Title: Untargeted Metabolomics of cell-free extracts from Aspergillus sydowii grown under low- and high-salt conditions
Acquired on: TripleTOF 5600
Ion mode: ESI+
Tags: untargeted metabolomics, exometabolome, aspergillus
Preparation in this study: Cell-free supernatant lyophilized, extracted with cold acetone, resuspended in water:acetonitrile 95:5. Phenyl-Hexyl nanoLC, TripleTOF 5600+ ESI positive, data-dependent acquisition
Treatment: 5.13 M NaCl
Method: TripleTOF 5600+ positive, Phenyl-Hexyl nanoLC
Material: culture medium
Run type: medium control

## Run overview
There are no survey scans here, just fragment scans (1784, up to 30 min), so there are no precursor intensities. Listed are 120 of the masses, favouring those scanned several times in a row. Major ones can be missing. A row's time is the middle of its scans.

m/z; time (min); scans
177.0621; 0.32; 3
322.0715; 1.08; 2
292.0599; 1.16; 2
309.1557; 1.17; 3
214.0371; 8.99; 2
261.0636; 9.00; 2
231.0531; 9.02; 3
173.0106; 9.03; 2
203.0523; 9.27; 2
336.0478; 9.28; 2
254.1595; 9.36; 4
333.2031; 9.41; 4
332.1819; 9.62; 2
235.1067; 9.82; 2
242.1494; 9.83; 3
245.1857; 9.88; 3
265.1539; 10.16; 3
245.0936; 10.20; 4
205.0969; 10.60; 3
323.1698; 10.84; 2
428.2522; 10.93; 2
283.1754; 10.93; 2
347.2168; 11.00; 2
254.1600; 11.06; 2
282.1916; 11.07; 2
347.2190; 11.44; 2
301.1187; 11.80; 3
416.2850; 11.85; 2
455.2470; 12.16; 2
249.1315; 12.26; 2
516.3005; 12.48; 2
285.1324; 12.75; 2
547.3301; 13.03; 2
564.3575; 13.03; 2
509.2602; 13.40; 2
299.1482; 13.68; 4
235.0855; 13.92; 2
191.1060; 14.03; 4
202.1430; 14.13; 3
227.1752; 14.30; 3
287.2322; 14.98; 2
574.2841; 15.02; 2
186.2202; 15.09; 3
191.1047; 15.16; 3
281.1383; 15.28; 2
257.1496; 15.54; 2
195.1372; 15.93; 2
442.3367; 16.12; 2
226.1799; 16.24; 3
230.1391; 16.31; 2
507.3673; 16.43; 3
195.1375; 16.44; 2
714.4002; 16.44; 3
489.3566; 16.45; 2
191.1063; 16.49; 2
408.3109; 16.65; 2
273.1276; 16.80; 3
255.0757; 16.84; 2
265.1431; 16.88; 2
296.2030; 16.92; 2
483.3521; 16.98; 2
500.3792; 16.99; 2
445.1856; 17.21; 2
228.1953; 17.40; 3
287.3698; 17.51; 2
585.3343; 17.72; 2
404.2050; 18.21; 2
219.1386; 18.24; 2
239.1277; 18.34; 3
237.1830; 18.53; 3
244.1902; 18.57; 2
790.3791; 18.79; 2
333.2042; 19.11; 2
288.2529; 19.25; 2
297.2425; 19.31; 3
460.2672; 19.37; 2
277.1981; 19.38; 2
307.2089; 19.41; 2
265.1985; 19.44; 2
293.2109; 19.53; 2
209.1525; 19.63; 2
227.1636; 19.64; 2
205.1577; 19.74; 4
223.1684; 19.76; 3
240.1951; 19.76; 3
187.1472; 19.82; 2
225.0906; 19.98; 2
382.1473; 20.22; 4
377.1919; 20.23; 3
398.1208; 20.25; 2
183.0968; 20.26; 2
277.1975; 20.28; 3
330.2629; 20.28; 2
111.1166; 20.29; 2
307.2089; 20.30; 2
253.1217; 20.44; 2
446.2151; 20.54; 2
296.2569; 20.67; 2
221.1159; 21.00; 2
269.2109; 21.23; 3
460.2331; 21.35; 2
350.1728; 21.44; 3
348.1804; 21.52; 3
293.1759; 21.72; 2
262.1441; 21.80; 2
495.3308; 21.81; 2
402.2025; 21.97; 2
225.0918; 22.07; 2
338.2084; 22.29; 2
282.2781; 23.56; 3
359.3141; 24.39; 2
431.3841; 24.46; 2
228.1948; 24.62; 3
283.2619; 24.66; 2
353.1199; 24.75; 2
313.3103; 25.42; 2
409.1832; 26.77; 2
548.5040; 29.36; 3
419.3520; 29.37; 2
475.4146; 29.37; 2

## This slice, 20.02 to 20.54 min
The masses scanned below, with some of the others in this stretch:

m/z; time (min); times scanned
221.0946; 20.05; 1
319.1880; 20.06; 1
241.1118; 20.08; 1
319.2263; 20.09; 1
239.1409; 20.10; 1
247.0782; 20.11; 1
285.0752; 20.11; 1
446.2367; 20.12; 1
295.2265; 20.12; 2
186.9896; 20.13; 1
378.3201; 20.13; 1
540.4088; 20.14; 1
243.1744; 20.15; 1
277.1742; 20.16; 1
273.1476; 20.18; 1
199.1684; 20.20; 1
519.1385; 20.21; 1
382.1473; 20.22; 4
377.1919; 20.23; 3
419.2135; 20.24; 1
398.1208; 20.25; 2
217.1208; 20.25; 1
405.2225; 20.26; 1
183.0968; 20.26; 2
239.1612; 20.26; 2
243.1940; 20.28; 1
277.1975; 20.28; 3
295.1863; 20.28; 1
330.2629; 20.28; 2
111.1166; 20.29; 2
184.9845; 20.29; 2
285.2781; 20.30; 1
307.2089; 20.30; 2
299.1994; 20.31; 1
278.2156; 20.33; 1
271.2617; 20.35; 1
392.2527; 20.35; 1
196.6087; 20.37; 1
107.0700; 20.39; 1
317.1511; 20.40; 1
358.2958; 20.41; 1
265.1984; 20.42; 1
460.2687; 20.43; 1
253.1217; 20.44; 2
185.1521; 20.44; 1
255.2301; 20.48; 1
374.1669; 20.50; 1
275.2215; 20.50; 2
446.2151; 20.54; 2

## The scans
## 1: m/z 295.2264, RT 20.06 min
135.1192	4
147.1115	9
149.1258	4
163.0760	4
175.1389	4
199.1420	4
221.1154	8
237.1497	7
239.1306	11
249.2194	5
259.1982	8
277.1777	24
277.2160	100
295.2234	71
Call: C18H31O3+; most likely C18H30O3 as [M+H]+. No structure assigned. Estimated probability 0.83.
Peak formulas, by exact mass: m/z 237.1497 C14H21O3+; m/z 249.2194 C17H29O+; m/z 277.2160 C18H29O2+; m/z 295.2234 C18H31O3+ (precursor)

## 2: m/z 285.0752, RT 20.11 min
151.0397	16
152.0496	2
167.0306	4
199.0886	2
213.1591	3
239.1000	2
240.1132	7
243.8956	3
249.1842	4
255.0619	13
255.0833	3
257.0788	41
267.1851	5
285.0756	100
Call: Ion formula probably C16H13O5+. Estimated probability 0.59.
Peak formulas, by exact mass: m/z 151.0397 C8H7O3+; m/z 257.0788 C15H13O4+; m/z 285.0756 C16H13O5+ (precursor)

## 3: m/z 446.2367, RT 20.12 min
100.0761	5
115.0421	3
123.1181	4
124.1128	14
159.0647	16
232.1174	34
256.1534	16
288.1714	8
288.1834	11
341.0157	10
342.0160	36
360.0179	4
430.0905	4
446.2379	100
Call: Fragments with one fitting formula: 124.1128 C8H14N+, 123.1181 C9H15+.

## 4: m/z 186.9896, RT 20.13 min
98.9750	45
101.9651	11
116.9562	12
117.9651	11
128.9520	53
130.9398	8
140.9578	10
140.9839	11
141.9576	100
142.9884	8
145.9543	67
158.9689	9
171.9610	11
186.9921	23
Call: Reads as inorganic or metal-containing ion. Estimated probability 0.80.

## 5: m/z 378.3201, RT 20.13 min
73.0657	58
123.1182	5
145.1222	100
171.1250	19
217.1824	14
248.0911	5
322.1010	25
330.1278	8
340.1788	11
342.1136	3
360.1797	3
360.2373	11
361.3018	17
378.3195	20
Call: Candidate ion formulas, none certain: C20H44NO5+, score 0.36.

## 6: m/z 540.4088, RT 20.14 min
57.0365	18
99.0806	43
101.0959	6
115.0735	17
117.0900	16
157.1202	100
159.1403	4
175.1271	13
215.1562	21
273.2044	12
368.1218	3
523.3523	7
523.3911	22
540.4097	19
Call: Composition C27H58NO9+; not identified further. This scan alone may not settle the call. Much of the strong signal is not assigned to this ion.

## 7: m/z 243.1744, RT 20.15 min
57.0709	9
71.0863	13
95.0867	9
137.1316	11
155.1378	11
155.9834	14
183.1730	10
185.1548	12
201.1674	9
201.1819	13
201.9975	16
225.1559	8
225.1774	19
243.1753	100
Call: Fragments with one fitting formula: 95.0867 C7H11+, 71.0863 C5H11+, 57.0709 C4H9+.

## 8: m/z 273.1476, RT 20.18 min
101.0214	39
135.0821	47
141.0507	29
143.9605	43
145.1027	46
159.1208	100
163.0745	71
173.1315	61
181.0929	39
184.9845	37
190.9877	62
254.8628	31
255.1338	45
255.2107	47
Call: No annotation.

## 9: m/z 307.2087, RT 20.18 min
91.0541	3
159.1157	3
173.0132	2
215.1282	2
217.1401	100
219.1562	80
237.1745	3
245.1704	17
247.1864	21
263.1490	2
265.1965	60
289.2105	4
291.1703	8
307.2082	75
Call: Mass differences fit C2H2O to 265.1965, C2H4O2 to 247.1864.

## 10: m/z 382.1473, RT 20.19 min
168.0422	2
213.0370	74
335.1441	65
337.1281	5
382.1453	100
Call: Ion formula probably C16H25NNaO8+. Estimated probability 0.64.
Peak formulas, by exact mass: m/z 213.0370 C7H10NaO6+; m/z 337.1281 C15H22NaO7+; m/z 382.1453 C16H25NNaO8+ (precursor)

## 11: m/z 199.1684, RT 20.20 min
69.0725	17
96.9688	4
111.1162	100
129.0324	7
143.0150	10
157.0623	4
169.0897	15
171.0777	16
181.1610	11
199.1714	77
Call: Composition C12H23O2+; not identified further. This scan alone may not settle the call. Estimated probability 0.98.
Peak formulas, by exact mass: m/z 111.1162 C8H15+; m/z 199.1714 C12H23O2+ (precursor)

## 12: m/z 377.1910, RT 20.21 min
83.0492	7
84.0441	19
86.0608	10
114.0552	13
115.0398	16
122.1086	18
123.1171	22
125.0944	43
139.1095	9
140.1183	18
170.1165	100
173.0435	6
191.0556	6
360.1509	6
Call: Fragments with one fitting formula: 123.1171 C9H15+, 114.0552 C5H8NO2+, 86.0608 C4H8NO+.

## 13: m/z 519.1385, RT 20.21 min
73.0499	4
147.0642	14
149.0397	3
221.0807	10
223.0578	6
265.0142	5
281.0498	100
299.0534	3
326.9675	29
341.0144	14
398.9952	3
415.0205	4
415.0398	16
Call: Reads as siloxane background ion. Estimated probability 0.95.

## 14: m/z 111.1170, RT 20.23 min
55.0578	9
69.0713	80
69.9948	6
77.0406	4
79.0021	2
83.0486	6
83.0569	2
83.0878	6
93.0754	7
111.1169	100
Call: C8H15+; most likely C8H16O as [M+H-H2O]+. No structure assigned. This scan alone may not settle the call. Estimated probability 0.88.
Candidates for C8H16O [M+H-H2O]+, with the chance of each: 1-Octen-3-ol, C=CC(O)CCCCC (18%); 2-Octen-4-ol, CC=CC(O)CCCC (6%); 3-methylhept-1-en-3-ol, C=CC(C)(O)CCCC (3%); oct-4-en-2-ol, CCCC=CCC(C)O (3%); not listed (70%)
Peak formulas, by exact mass: m/z 69.0713 C5H9+; m/z 111.1169 C8H15+ (precursor)

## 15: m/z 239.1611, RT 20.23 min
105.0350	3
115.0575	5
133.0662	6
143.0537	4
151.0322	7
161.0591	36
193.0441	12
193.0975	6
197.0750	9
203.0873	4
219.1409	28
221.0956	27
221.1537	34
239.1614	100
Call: Composition C12H24NaO3+; not identified further. Another ion of the same compound would help confirm this.

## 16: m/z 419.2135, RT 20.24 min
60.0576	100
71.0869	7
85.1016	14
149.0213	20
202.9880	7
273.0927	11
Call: Fragments with one fitting formula: 85.1016 C6H13+, 71.0869 C5H11+.

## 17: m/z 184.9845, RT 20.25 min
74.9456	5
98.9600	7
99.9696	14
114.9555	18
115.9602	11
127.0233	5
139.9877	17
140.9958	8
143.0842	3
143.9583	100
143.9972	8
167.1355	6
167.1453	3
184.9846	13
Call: Reads as inorganic or metal-containing ion. Estimated probability 0.80.

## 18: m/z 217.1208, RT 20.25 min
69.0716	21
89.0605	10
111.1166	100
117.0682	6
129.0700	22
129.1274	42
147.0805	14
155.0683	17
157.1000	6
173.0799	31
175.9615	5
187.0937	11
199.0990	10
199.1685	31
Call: Fragments with one fitting formula: 129.0700 C10H9+, 111.1166 C8H15+, 89.0605 C4H9O2+.

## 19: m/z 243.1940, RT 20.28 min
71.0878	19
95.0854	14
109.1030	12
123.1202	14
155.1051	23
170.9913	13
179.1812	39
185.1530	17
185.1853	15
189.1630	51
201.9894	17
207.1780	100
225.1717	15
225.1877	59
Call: Ion formula probably C14H27O3+. This scan alone may not settle the call.

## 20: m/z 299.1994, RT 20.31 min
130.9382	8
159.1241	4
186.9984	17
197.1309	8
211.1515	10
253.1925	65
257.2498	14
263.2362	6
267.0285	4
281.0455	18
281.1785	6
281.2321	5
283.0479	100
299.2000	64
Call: Composition C20H27O2+; not identified further. This scan alone may not settle the call. Much of the strong signal is not assigned to this ion.

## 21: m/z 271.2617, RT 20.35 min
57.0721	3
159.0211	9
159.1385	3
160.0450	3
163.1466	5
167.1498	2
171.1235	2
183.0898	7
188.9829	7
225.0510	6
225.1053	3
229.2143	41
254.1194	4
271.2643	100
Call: Ion formula probably C17H35O2+. This scan alone may not settle the call. Estimated probability 0.84.
Candidates for C17H34O2 [M+H]+, with the chance of each: Isopropyl myristate, CCCCCCCCCCCCCC(=O)OC(C)C (33%); Propyl tetradecanoate, CCCCCCCCCCCCCC(=O)OCCC (5%); not listed (62%)
Peak formulas, by exact mass: m/z 159.1385 C9H19O2+; m/z 229.2143 C14H29O2+; m/z 271.2643 C17H35O2+ (precursor)

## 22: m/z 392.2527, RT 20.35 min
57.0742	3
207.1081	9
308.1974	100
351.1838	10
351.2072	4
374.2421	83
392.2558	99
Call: C21H34N3O4+; most likely C21H33N3O4 as [M+H]+. No structure assigned. Estimated probability 0.91. Likely class: Benzene and substituted derivatives. This scan alone may not settle the call.
Candidates for C21H33N3O4 [M+H]+, with the chance of each: CC(C)(C)C(=O)Nc1cc(NC(=O)C(C)(C)C)c(O)c(NC(=O)C(C)(C)C)c1 (in silico) (4%); CC(C)CC(=O)Nc1cc(NC(=O)CC(C)C)c(O)c(NC(=O)CC(C)C)c1 (in silico) (3%); CCCCC(=O)Nc1cc(NC(=O)CCCC)c(O)c(NC(=O)CCCC)c1 (in silico) (3%); not listed (90%)
Peak formulas, by exact mass: m/z 308.1974 C16H26N3O3+; m/z 374.2421 C21H32N3O3+; m/z 392.2558 C21H34N3O4+ (precursor)

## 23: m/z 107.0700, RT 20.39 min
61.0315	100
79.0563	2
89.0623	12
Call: C4H11O3+; most likely C4H10O3 as [M+H]+. No structure assigned. Much of the strong signal is not assigned to this ion.

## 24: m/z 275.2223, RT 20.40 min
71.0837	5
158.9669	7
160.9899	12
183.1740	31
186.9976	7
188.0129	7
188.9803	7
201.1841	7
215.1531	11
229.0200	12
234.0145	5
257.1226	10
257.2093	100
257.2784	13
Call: Probably MG 12:0, C15H30O4, as [M+H]+. Estimated probability 0.89.
Peak formulas, by exact mass: m/z 183.1740 C12H23O+; m/z 201.1841 C12H25O2+; m/z 257.2093 C15H29O3+

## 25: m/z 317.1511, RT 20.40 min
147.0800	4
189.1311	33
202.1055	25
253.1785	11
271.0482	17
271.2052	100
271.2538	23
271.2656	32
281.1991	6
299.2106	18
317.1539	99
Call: Ion formula probably C17H26KO3+. Another ion of the same compound would help confirm this.

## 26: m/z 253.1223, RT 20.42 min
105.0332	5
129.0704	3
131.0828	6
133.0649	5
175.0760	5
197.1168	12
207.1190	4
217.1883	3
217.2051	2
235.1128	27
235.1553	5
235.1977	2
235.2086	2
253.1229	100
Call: C17H17O2+; most likely C17H16O2 as [M+H]+. No structure assigned. This scan alone may not settle the call. Estimated probability 0.89.
Peak formulas, by exact mass: m/z 105.0332 C7H5O+; m/z 129.0704 C10H9+; m/z 133.0649 C9H9O+; m/z 175.0760 C11H11O2+; m/z 235.1128 C17H15O+; m/z 253.1229 C17H17O2+ (precursor)

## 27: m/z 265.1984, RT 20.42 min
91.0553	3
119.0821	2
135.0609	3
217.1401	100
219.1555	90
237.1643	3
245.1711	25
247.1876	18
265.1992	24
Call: Mass differences fit H2O to 247.1876, C2H6O to 219.1555.

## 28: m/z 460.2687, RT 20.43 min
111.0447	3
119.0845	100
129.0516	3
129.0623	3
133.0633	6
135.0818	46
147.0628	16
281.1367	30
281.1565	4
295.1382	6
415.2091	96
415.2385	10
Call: Ion formula probably C26H38NO6+. Estimated probability 0.59.
Peak formulas, by exact mass: m/z 119.0845 C9H11+; m/z 133.0633 C9H9O+; m/z 135.0818 C9H11O+; m/z 281.1367 C15H21O5+; m/z 415.2091 C24H31O6+

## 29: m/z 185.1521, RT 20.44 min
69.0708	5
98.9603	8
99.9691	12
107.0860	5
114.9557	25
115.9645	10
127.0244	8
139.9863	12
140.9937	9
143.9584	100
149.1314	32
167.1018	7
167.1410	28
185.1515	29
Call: Mass differences fit H2O to 167.1410, 2 H2O to 149.1314.

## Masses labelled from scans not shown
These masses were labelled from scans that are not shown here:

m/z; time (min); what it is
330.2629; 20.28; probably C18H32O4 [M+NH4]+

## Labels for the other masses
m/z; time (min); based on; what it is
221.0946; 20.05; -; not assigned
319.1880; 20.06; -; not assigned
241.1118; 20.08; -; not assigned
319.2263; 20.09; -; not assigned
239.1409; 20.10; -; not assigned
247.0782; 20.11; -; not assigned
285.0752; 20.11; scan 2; tentatively C16H13O5+
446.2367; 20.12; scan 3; not assigned
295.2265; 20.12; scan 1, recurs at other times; probably C18H30O3 [M+H]+ (perhaps background, or a peak's tail)
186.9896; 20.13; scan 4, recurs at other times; probably an inorganic or metal-containing ion (perhaps background, or a peak's tail)
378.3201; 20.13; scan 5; not assigned
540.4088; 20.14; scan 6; probably C27H58NO9+ (the spectrum may be mixed)
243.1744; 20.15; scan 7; not assigned
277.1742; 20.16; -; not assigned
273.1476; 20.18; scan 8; not assigned
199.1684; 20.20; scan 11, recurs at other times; probably C12H23O2+ (perhaps background, or a peak's tail)
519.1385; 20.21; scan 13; probably a siloxane background ion
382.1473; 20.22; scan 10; tentatively C16H25NNaO8+
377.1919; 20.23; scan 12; not assigned
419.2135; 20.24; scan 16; not assigned
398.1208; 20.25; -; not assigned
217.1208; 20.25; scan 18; not assigned
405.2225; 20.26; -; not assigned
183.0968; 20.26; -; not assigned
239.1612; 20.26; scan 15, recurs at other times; probably C12H24NaO3+ (perhaps background, or a peak's tail)
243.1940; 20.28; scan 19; tentatively C14H27O3+
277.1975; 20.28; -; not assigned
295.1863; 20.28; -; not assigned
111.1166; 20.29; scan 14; probably C8H16O [M+H-H2O]+
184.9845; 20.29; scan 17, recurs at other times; probably an inorganic or metal-containing ion (perhaps background, or a peak's tail)
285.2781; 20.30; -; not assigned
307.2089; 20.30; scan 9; not assigned
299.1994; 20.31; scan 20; probably C20H27O2+ (the spectrum may be mixed)
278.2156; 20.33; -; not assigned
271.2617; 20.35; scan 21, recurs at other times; tentatively C17H35O2+ (perhaps background, or a peak's tail)
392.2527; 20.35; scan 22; probably C21H33N3O4 [M+H]+
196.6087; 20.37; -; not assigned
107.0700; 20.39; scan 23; probably C4H10O3 [M+H]+ (the spectrum may be mixed)
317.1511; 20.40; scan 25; tentatively C17H26KO3+
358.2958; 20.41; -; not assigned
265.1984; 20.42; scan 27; not assigned
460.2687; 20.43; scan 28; tentatively C26H38NO6+
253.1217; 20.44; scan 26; probably C17H16O2 [M+H]+
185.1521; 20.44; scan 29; not assigned
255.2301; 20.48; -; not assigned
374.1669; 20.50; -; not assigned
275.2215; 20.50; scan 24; likely MG 12:0, C15H30O4 [M+H]+
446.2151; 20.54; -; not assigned